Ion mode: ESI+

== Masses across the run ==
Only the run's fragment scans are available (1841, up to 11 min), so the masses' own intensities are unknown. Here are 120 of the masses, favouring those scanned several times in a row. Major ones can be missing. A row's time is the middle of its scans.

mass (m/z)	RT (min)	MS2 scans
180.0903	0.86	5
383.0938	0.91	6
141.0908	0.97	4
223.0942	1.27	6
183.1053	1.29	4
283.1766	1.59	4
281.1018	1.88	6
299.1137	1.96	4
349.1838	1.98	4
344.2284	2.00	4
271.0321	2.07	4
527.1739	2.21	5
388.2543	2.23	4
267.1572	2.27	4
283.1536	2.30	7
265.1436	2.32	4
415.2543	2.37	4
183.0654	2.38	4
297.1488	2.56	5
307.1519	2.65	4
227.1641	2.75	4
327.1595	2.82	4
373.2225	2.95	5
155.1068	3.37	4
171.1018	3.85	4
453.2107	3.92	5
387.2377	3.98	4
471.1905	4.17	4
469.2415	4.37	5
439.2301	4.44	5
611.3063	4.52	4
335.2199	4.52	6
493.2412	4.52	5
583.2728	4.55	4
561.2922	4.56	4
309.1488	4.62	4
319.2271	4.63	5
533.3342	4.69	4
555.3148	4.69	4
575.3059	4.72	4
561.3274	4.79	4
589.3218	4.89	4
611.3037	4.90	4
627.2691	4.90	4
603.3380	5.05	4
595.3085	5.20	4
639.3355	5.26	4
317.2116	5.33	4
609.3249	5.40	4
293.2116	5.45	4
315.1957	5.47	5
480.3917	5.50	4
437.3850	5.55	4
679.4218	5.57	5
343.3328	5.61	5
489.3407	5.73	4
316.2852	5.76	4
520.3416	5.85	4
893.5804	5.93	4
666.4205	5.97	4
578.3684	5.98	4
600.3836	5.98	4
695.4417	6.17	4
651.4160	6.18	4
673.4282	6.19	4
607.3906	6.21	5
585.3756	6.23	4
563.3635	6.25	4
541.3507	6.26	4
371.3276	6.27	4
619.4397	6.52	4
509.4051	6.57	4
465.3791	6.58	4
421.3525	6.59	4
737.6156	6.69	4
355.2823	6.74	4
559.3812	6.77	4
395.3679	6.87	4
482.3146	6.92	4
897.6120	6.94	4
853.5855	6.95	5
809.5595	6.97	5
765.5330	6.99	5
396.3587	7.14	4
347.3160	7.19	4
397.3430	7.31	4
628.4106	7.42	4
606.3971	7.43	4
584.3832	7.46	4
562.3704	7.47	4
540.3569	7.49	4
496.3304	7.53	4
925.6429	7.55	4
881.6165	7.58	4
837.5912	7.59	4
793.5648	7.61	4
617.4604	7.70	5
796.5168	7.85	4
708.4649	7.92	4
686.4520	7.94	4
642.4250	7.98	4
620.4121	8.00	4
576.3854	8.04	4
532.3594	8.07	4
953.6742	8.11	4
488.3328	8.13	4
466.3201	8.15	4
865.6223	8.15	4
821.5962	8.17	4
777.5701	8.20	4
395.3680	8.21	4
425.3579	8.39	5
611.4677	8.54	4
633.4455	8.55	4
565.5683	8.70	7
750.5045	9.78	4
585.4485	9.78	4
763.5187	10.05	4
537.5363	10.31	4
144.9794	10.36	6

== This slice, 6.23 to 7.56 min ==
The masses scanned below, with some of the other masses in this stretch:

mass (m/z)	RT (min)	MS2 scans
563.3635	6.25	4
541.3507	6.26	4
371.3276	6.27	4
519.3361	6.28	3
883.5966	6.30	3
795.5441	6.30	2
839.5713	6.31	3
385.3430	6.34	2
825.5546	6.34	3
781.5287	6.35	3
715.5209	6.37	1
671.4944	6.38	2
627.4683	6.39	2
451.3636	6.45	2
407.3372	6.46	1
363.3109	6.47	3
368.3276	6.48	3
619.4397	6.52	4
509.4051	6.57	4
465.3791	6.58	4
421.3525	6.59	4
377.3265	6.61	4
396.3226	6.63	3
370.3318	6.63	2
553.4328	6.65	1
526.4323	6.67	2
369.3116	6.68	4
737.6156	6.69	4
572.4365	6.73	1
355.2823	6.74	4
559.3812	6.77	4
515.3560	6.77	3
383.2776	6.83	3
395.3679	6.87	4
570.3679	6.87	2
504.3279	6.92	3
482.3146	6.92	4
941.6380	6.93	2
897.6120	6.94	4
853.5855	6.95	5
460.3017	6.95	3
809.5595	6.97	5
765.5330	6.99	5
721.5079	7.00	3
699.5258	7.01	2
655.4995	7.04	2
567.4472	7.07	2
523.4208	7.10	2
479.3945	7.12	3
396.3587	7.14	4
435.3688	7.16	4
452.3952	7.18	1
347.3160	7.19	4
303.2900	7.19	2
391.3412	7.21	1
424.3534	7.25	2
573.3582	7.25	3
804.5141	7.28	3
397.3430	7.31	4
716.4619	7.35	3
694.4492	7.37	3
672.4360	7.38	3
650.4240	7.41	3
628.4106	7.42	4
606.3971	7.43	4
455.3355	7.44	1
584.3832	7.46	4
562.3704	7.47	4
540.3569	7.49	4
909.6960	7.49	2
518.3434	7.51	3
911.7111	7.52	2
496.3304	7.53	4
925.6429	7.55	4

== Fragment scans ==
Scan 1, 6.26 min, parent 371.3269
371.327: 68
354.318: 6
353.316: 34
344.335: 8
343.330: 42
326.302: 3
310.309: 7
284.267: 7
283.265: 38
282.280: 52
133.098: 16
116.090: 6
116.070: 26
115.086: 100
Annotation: Ion formula C21H43N2O3+; adduct and structure open.
Annotated peaks:
115.086: C5H11N2O+
116.070: C5H10NO2+
282.280: C18H36NO+ (C3H7NO2 lost)
310.309: C20H40NO+ (CH3NO2 lost)
343.330: C20H43N2O2+ (CO lost)
353.316: C21H41N2O2+ (H2O lost)
371.327: precursor

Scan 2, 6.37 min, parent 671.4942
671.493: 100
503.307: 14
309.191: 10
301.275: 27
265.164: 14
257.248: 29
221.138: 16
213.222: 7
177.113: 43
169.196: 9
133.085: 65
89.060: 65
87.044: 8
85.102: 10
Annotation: Ion C34H71O12+, likely [M+H]+ of C34H70O12; structure open. Class: Organooxygen compounds.
Annotated peaks:
85.102: C6H13+
87.044: C4H7O2+
89.060: C4H9O2+
213.222: C14H29O+
221.138: C10H21O5+
257.248: C16H33O2+
265.164: C12H25O6+
309.191: C14H29O7+
503.307: C22H47O12+
671.493: precursor
Ranked candidates for C34H70O12 [M+H]+:
CCCCCCCCCCCCOCCOCCOCCOCCOCCOCCOCCOCCOCCOCCOCCO (0.45)
other (0.55)

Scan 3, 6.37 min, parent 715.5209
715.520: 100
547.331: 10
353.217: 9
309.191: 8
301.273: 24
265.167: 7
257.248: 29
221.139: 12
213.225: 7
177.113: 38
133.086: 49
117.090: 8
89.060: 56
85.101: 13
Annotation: Ion C36H75O13+, likely [M+H]+ of C36H74O13; structure open. Class: Organooxygen compounds.
Annotated peaks:
85.101: C6H13+
89.060: C4H9O2+
117.090: C6H13O2+
221.139: C10H21O5+
257.248: C16H33O2+
301.273: C18H37O3+
309.191: C14H29O7+
353.217: C16H33O8+
547.331: C24H51O13+
715.520: precursor

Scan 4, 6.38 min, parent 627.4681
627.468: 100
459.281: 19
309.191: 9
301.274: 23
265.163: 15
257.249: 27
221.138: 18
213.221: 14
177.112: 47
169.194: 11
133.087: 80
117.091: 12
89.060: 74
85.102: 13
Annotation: Ion C32H67O11+, likely [M+H]+ of C32H66O11; structure open. Class: Organooxygen compounds.
Annotated peaks:
85.102: C6H13+
89.060: C4H9O2+
117.091: C6H13O2+
169.194: C12H25+
213.221: C14H29O+
221.138: C10H21O5+
265.163: C12H25O6+
301.274: C18H37O3+
309.191: C14H29O7+
459.281: C20H43O11+
627.468: precursor
Ranked candidates for C32H66O11 [M+H]+:
CCCCCCCCCCCCOCCOCCOCCOCCOCCOCCOCCOCCOCCOCCO (0.46)
other (0.54)

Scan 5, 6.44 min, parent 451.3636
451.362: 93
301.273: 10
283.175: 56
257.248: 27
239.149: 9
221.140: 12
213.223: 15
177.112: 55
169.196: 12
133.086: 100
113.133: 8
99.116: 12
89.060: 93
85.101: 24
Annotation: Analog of Laureth-5 (CCCCCCCCCCCCOCCOCCOCCOCCOCCO); mass difference +44.0262, +C2H4O. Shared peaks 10, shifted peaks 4. That gives C24H50O7 ([M+H]+). The formula is firmer than the structure.
Annotated peaks:
85.101: C6H13+
99.116: C7H15+
113.133: C8H17+
169.196: C12H25+
239.149: C10H23O6+
283.175: C12H27O7+
451.362: precursor

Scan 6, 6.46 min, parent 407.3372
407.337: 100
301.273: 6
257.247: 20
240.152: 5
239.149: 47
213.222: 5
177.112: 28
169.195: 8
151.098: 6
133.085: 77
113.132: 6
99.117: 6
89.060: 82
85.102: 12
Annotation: Tentative: Laureth-5 (C22H46O6, [M+H]+), CCCCCCCCCCCCOCCOCCOCCOCCOCCO, or a close isomer. Chain isomers are possible. Compound class: Organic oxygen compounds > Organooxygen compounds.
Annotated peaks:
85.102: C6H13+
99.117: C7H15+
113.132: C8H17+
169.195: C12H25+
239.149: C10H23O6+
407.337: precursor

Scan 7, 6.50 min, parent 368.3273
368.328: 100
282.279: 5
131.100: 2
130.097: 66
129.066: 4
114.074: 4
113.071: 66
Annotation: Ion C21H42N3O2+, likely [M+H]+ of C21H41N3O2; structure open.
Annotated peaks:
113.071: C5H9N2O+
129.066: C5H9N2O2+
130.097: C5H12N3O+
282.279: C18H36NO+ (C3H6N2O lost)
368.328: precursor
Ranked candidates for C21H41N3O2 [M+H]+:
CCCCCCCCCCCCCCCC(=O)NCCN1CCNC1=O (in silico) (0.24)
other (0.76)

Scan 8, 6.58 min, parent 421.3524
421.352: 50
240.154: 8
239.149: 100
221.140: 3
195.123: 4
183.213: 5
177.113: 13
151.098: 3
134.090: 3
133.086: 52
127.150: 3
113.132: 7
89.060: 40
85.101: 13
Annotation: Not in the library, but it fragments like Laureth-5 (CCCCCCCCCCCCOCCOCCOCCOCCOCCO) offset by +14.0157 = +CH2. (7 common, 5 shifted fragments) That gives C23H48O6 ([M+H]+). Likely change: one more CH2 (methylated form or homolog). The formula is firmer than the structure.
Annotated peaks:
85.101: C6H13+
113.132: C8H17+
195.123: C8H19O5+
239.149: C10H23O6+
421.352: precursor

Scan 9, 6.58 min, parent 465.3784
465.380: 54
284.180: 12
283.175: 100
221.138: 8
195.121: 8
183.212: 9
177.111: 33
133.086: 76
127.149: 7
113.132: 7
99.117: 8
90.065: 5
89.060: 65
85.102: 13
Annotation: Ion C25H53O7+, likely [M+H]+ of C25H52O7; structure open.
Annotated peaks:
85.102: C6H13+
99.117: C7H15+
113.132: C8H17+
283.175: C12H27O7+
465.380: precursor
Ranked candidates for C25H52O7 [M+H]+:
CCCCCCCCCCCCCOCCOCCOCCOCCOCCOCCO (0.34)
CC(C)CCCCCCCCCCOCCOCCOCCOCCOCCOCCO (0.13)
other (0.53)

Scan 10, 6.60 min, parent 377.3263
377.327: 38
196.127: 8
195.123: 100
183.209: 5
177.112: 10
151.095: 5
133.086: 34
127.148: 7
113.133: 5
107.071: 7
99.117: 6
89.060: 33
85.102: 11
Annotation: Ion formula C21H45O5+; adduct and structure open. Class: Organooxygen compounds.
Annotated peaks:
99.117: C7H15+
107.071: C4H11O3+
127.148: C9H19+
151.095: C6H15O4+
183.209: C13H27+
195.123: C8H19O5+
377.327: precursor

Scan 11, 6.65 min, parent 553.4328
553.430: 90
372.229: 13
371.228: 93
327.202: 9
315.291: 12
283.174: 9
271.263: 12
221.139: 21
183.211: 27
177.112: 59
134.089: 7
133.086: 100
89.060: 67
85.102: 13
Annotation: Ion C29H61O9+, likely [M+H]+ of C29H60O9; structure open.
Annotated peaks:
85.102: C6H13+
89.060: C4H9O2+
183.211: C13H27+
271.263: C17H35O2+
283.174: C12H27O7+
371.228: C16H35O9+
553.430: precursor
Ranked candidates for C29H60O9 [M+H]+:
CCCCCCCCCCCCCOCCOCCOCCOCCOCCOCCOCCOCCO (0.36)
CC(C)CCCCCCCCCCOCCOCCOCCOCCOCCOCCOCCOCCO (0.05)
other (0.59)

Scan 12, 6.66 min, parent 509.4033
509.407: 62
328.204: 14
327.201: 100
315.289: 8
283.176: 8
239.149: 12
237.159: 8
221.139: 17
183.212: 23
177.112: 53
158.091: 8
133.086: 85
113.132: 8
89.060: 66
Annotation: Ion C27H57O8+, likely [M+H]+ of C27H56O8; structure open.
Annotated peaks:
113.132: C8H17+
239.149: C10H23O6+
283.176: C12H27O7+
315.289: C19H39O3+
327.201: C14H31O8+
509.407: precursor
Ranked candidates for C27H56O8 [M+H]+:
CCCCCCCCCCCCCOCCOCCOCCOCCOCCOCCOCCO (0.27)
CC(C)CCCCCCCCCCOCCOCCOCCOCCOCCOCCOCCO (0.11)
other (0.62)

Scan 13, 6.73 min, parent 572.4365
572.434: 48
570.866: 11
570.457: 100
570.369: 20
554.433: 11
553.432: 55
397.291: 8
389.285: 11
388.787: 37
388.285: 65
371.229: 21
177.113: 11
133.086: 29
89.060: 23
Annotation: Tentative composition C28H62NO10+. This spectrum alone may not be enough to confirm it. Some main peaks are unassigned, so the spectrum may be mixed.

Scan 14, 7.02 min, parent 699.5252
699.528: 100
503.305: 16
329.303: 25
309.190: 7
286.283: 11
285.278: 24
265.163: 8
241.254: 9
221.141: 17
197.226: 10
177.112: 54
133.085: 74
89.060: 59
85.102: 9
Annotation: Ion C36H75O12+, likely [M+H]+ of C36H74O12; structure open.
Annotated peaks:
85.102: C6H13+
89.060: C4H9O2+
197.226: C14H29+
265.163: C12H25O6+
285.278: C18H37O2+
309.190: C14H29O7+
329.303: C20H41O3+
503.305: C22H47O12+
699.528: precursor
Ranked candidates for C36H74O12 [M+H]+:
CCCCCCCCCCCCCCOCCOCCOCCOCCOCCOCCOCCOCCOCCOCCOCCO (0.47)
other (0.53)

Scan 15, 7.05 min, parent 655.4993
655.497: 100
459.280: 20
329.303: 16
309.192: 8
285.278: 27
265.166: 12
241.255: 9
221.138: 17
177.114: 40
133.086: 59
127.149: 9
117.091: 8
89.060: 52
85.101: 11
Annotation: Ion C34H71O11+, likely [M+H]+ of C34H70O11; structure open. Class: Organooxygen compounds.
Annotated peaks:
85.101: C6H13+
89.060: C4H9O2+
117.091: C6H13O2+
127.149: C9H19+
221.138: C10H21O5+
285.278: C18H37O2+
459.280: C20H43O11+
655.497: precursor
Ranked candidates for C34H70O11 [M+H]+:
CCCCCCCCCCCCCCOCCOCCOCCOCCOCCOCCOCCOCCOCCOCCO (0.47)
other (0.53)

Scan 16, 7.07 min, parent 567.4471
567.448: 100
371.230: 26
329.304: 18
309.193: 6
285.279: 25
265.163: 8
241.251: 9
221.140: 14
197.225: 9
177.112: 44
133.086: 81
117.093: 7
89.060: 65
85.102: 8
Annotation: Ion C30H63O9+, likely [M+H]+ of C30H62O9; structure open. Class: Organooxygen compounds.
Annotated peaks:
85.102: C6H13+
89.060: C4H9O2+
197.225: C14H29+
241.251: C16H33O+
265.163: C12H25O6+
285.279: C18H37O2+
329.304: C20H41O3+
567.448: precursor
Ranked candidates for C30H62O9 [M+H]+:
CCCCCCCCCCCCCCOCCOCCOCCOCCOCCOCCOCCOCCO (0.49)
other (0.51)

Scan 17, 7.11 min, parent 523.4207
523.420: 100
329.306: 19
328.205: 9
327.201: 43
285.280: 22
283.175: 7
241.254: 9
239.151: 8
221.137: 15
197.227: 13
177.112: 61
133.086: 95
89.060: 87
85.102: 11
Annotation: Ion C28H59O8+, likely [M+H]+ of C28H58O8; structure open. Class: Organooxygen compounds.
Annotated peaks:
85.102: C6H13+
283.175: C12H27O7+
327.201: C14H31O8+
329.306: C20H41O3+
523.420: precursor
Ranked candidates for C28H58O8 [M+H]+:
CCCCCCCCCCCCCCOCCOCCOCCOCCOCCOCCOCCO (0.45)
other (0.55)

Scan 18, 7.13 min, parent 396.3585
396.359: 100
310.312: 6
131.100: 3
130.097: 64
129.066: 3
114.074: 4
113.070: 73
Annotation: Ion C23H46N3O2+, likely [M+H]+ of C23H45N3O2; structure open.
Annotated peaks:
113.070: C5H9N2O+
130.097: C5H12N3O+
396.359: precursor
Ranked candidates for C23H45N3O2 [M+H]+:
CCCCCCCCCCCCCCCCCC(=O)NCCN1CCNC1=O (in silico) (0.20)
other (0.80)

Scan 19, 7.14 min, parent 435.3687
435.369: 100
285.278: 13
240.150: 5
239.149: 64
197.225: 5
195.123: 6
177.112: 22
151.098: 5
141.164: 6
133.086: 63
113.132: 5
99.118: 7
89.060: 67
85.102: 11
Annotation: Level 3: related to the [M+H]+ ion of Laureth-5, CCCCCCCCCCCCOCCOCCOCCOCCOCCO, with +C2H4 (+28.0313 Da). (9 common, 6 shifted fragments) Ion C24H51O6+, neutral C24H50O6. Likely change: C2H4 more (chain two carbons longer, or two methyls). Treat the relationship as a lead only.
Annotated peaks:
99.118: C7H15+
113.132: C8H17+
141.164: C10H21+
195.123: C8H19O5+
239.149: C10H23O6+
435.369: precursor

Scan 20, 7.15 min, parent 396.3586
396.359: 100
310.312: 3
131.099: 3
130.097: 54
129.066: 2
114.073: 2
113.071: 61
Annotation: Ion C23H46N3O2+, likely [M+H]+ of C23H45N3O2; structure open.
Annotated peaks:
113.071: C5H9N2O+
129.066: C5H9N2O2+
130.097: C5H12N3O+
396.359: precursor
Ranked candidates for C23H45N3O2 [M+H]+:
CCCCCCCCCCCCCCCCCC(=O)NCCN1CCNC1=O (in silico) (0.20)
other (0.80)

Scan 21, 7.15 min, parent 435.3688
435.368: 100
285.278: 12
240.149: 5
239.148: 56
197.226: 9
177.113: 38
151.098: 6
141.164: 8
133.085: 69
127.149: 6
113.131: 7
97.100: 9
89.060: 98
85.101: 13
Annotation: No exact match. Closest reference: Laureth-5, CCCCCCCCCCCCOCCOCCOCCOCCOCCO ([M+H]+ 407.3367), shifted by +28.0313 (+C2H4). (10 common, 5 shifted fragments) Formula C24H50O6, [M+H]+. Reads as C2H4 more (chain two carbons longer, or two methyls). The scaffold is a hypothesis.
Annotated peaks:
85.101: C6H13+
97.100: C7H13+
141.164: C10H21+
197.226: C14H29+
239.148: C10H23O6+
435.368: precursor

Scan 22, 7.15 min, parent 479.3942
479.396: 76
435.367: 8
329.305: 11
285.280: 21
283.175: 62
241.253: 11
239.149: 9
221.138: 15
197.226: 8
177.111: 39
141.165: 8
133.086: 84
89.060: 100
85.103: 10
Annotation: Ion C26H55O7+, likely [M+H]+ of C26H54O7; structure open. Class: Organooxygen compounds.
Annotated peaks:
197.226: C14H29+
239.149: C10H23O6+
241.253: C16H33O+
283.175: C12H27O7+
329.305: C20H41O3+
435.367: C24H51O6+ (C2H4O lost)
479.396: precursor
Ranked candidates for C26H54O7 [M+H]+:
3,6,9,12,15,18-Hexaoxadotriacontan-1-ol, CCCCCCCCCCCCCCOCCOCCOCCOCCOCCOCCO (0.47)
other (0.53)

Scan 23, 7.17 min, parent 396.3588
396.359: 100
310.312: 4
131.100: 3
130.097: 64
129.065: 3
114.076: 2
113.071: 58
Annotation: Ion C23H46N3O2+, likely [M+H]+ of C23H45N3O2; structure open.
Annotated peaks:
113.071: C5H9N2O+
129.065: C5H9N2O2+
130.097: C5H12N3O+
396.359: precursor
Ranked candidates for C23H45N3O2 [M+H]+:
CCCCCCCCCCCCCCCCCC(=O)NCCN1CCNC1=O (in silico) (0.20)
other (0.80)

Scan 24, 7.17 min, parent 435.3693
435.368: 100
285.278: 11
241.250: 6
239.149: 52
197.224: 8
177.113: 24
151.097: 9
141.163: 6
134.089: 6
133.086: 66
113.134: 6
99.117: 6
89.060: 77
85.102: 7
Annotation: Ion C24H51O6+, likely [M+H]+ of C24H50O6; structure open. Class: Organooxygen compounds.
Annotated peaks:
85.102: C6H13+
99.117: C7H15+
141.163: C10H21+
151.097: C6H15O4+
239.149: C10H23O6+
285.278: C18H37O2+
435.368: precursor
Ranked candidates for C24H50O6 [M+H]+:
CCCCCCCCCCCCCCOCCOCCOCCOCCOCCO (0.47)
other (0.53)

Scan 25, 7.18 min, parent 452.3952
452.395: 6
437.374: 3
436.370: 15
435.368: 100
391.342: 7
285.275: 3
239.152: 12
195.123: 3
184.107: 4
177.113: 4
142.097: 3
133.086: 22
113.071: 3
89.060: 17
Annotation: Appears at about the same time as scan 19, and together they fit one molecule, C24H50O6, as [M+H]+ there and [M+NH4]+ here. Tentatively CCCCCCCCCCCCCCOCCOCCOCCOCCOCCO or a related isomer (C24H50O6, [M+NH4]+).
Annotated peaks:
391.342: C22H47O5+ (C2H7NO lost)
435.368: C24H51O6+ (NH3 lost)
452.395: precursor

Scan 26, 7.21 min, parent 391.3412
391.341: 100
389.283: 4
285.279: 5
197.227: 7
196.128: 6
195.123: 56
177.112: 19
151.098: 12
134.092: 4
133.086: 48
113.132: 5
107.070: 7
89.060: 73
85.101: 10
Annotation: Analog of 3,6,9,12-Tetraoxatetracosan-1-ol (CCCCCCCCCCCCOCCOCCOCCOCCO); mass difference +28.0313, +C2H4. 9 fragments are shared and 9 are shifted. Ion C22H47O5+, neutral C22H46O5. The formula is firmer than the structure.
Annotated peaks:
85.101: C6H13+
107.070: C4H11O3+
113.132: C8H17+
195.123: C8H19O5+
197.227: C14H29+
285.279: C18H37O2+
391.341: precursor

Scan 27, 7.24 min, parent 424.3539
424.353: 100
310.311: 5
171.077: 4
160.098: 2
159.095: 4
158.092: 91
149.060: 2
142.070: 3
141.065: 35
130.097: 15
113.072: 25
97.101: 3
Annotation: Ion formula C24H46N3O3+; adduct and structure open.
Annotated peaks:
113.072: C5H9N2O+
130.097: C5H12N3O+
141.065: C6H9N2O2+
158.092: C6H12N3O2+
171.077: C7H11N2O3+
310.311: C20H40NO+
424.353: precursor

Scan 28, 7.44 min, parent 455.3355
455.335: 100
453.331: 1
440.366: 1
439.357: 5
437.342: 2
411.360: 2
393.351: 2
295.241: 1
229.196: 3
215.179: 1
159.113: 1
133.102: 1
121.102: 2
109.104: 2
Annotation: Low-mass fragments fit 121.102 C9H13+. Formula: undetermined. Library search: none.

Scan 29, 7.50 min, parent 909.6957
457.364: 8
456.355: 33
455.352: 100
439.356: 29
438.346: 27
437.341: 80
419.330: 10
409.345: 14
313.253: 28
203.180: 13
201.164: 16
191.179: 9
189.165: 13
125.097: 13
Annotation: Tentative composition C60H93O6+.
Annotated peaks:
125.097: C8H13O+
191.179: C14H23+
201.164: C15H21+
203.180: C15H23+
313.253: C22H33O+
409.345: C29H45O+
419.330: C30H43O+
437.341: C30H45O2+
439.356: C30H47O2+
455.352: C30H47O3+

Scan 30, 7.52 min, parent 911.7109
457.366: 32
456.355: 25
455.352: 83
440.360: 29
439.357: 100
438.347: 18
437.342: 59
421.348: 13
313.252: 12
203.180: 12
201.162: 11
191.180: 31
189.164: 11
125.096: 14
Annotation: Low-mass fragments fit 125.096 C8H13O+. Formula: undetermined. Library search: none.

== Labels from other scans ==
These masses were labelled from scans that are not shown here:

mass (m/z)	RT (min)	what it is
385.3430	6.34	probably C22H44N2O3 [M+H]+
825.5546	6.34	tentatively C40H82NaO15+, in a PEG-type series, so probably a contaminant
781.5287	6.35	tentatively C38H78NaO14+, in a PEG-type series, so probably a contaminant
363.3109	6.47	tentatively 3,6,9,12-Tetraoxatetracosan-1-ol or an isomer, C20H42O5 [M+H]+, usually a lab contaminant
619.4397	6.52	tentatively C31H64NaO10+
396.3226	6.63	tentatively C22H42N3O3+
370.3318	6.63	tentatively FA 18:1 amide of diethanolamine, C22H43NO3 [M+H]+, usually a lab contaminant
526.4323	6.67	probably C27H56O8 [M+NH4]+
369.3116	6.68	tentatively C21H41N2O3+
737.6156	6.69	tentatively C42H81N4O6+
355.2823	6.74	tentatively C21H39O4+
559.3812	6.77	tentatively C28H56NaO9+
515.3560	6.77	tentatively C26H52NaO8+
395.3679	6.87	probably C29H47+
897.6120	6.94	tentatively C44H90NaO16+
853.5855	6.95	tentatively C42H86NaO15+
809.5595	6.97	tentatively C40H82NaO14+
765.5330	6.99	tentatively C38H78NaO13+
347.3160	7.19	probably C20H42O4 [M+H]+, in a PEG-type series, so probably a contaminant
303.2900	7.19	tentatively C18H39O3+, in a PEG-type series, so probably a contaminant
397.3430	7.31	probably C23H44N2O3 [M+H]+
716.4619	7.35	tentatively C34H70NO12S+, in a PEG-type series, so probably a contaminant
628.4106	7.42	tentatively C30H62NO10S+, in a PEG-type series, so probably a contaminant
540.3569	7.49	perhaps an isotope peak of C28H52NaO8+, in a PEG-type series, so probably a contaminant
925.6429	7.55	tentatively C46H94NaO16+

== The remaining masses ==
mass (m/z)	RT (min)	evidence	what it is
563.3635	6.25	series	likely an ethoxylated polymer, in a series with steps of C2H4O
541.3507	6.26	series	likely an ethoxylated polymer, in a series with steps of C2H4O
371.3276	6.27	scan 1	C21H43N2O3+
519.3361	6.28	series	likely an ethoxylated polymer, in a series with steps of C2H4O
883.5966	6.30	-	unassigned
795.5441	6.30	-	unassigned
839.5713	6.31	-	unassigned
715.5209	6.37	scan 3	probably C36H74O13 [M+H]+, in a PEG-type series, so probably a contaminant
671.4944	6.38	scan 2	probably C34H70O12 [M+H]+, in a PEG-type series, so probably a contaminant
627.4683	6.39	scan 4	probably C32H66O11 [M+H]+, in a PEG-type series, so probably a contaminant
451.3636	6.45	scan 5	probably C24H50O7 [M+H]+, in a PEG-type series, so probably a contaminant
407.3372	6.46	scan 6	tentatively Laureth-5 or an isomer, C22H46O6 [M+H]+, usually a lab contaminant
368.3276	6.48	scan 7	probably C21H41N3O2 [M+H]+
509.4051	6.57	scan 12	probably C27H56O8 [M+H]+, in a PEG-type series, so probably a contaminant
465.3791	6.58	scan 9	probably C25H52O7 [M+H]+, in a PEG-type series, so probably a contaminant
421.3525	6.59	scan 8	probably C23H48O6 [M+H]+, in a PEG-type series, so probably a contaminant
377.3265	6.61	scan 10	C21H45O5+, in a PEG-type series, so probably a contaminant
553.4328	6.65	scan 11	probably C29H60O9 [M+H]+, in a PEG-type series, so probably a contaminant
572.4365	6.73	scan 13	tentatively C28H62NO10+ (the spectrum may be mixed)
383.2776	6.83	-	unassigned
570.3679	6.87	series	likely an ethoxylated polymer, in a series with steps of C2H4O
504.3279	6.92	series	likely an ethoxylated polymer, in a series with steps of C2H4O
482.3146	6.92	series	likely an ethoxylated polymer, in a series with steps of C2H4O
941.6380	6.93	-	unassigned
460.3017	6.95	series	likely an ethoxylated polymer, in a series with steps of C2H4O
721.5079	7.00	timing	probably [M+Na]+ of the molecule that gives 699.5258 (C36H74O12), in a PEG-type series, so probably a contaminant
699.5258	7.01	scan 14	probably C36H74O12 [M+H]+, in a PEG-type series, so probably a contaminant
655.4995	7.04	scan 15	probably C34H70O11 [M+H]+, in a PEG-type series, so probably a contaminant
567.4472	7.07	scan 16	probably C30H62O9 [M+H]+, in a PEG-type series, so probably a contaminant
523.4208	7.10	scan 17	probably C28H58O8 [M+H]+, in a PEG-type series, so probably a contaminant
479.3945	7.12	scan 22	probably C26H54O7 [M+H]+, in a PEG-type series, so probably a contaminant
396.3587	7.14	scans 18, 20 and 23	probably C23H45N3O2 [M+H]+
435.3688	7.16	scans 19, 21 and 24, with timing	probably [M+H]+ of the molecule that gives 452.3952 (tentatively CCCCCCCCCCCCCCOCCOCCOCCOCCOCCO or an isomer), usually a lab contaminant
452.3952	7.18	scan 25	tentatively CCCCCCCCCCCCCCOCCOCCOCCOCCOCCO or an isomer, C24H50O6 [M+NH4]+, usually a lab contaminant
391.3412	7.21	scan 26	C22H47O5+, in a PEG-type series, so probably a contaminant
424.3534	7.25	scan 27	C24H46N3O3+
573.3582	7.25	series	likely an ethoxylated polymer, in a series with steps of C2H4O
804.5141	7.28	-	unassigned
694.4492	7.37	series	likely an ethoxylated polymer, in a series with steps of C2H4O
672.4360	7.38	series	likely an ethoxylated polymer, in a series with steps of C2H4O
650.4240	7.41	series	likely an ethoxylated polymer, in a series with steps of C2H4O
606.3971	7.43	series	likely an ethoxylated polymer, in a series with steps of C2H4O
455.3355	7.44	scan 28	unassigned
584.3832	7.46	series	likely an ethoxylated polymer, in a series with steps of C2H4O
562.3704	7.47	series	likely an ethoxylated polymer, in a series with steps of C2H4O
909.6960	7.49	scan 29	tentatively C60H93O6+
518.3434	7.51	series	likely an ethoxylated polymer, in a series with steps of C2H4O
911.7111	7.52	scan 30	unassigned
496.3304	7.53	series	likely an ethoxylated polymer, in a series with steps of C2H4O

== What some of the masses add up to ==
- At 7.01 min, 2 masses probably come from one molecule, C36H74O12, in a PEG-type series, so probably a contaminant: 699.5258 [M+H]+ and 721.5079 [M+Na]+.
- At 7.18 min, 2 masses probably come from one molecule, tentatively CCCCCCCCCCCCCCOCCOCCOCCOCCOCCO or an isomer (C24H50O6), usually a lab contaminant: 452.3952 [M+NH4]+ and 435.3688 [M+H]+.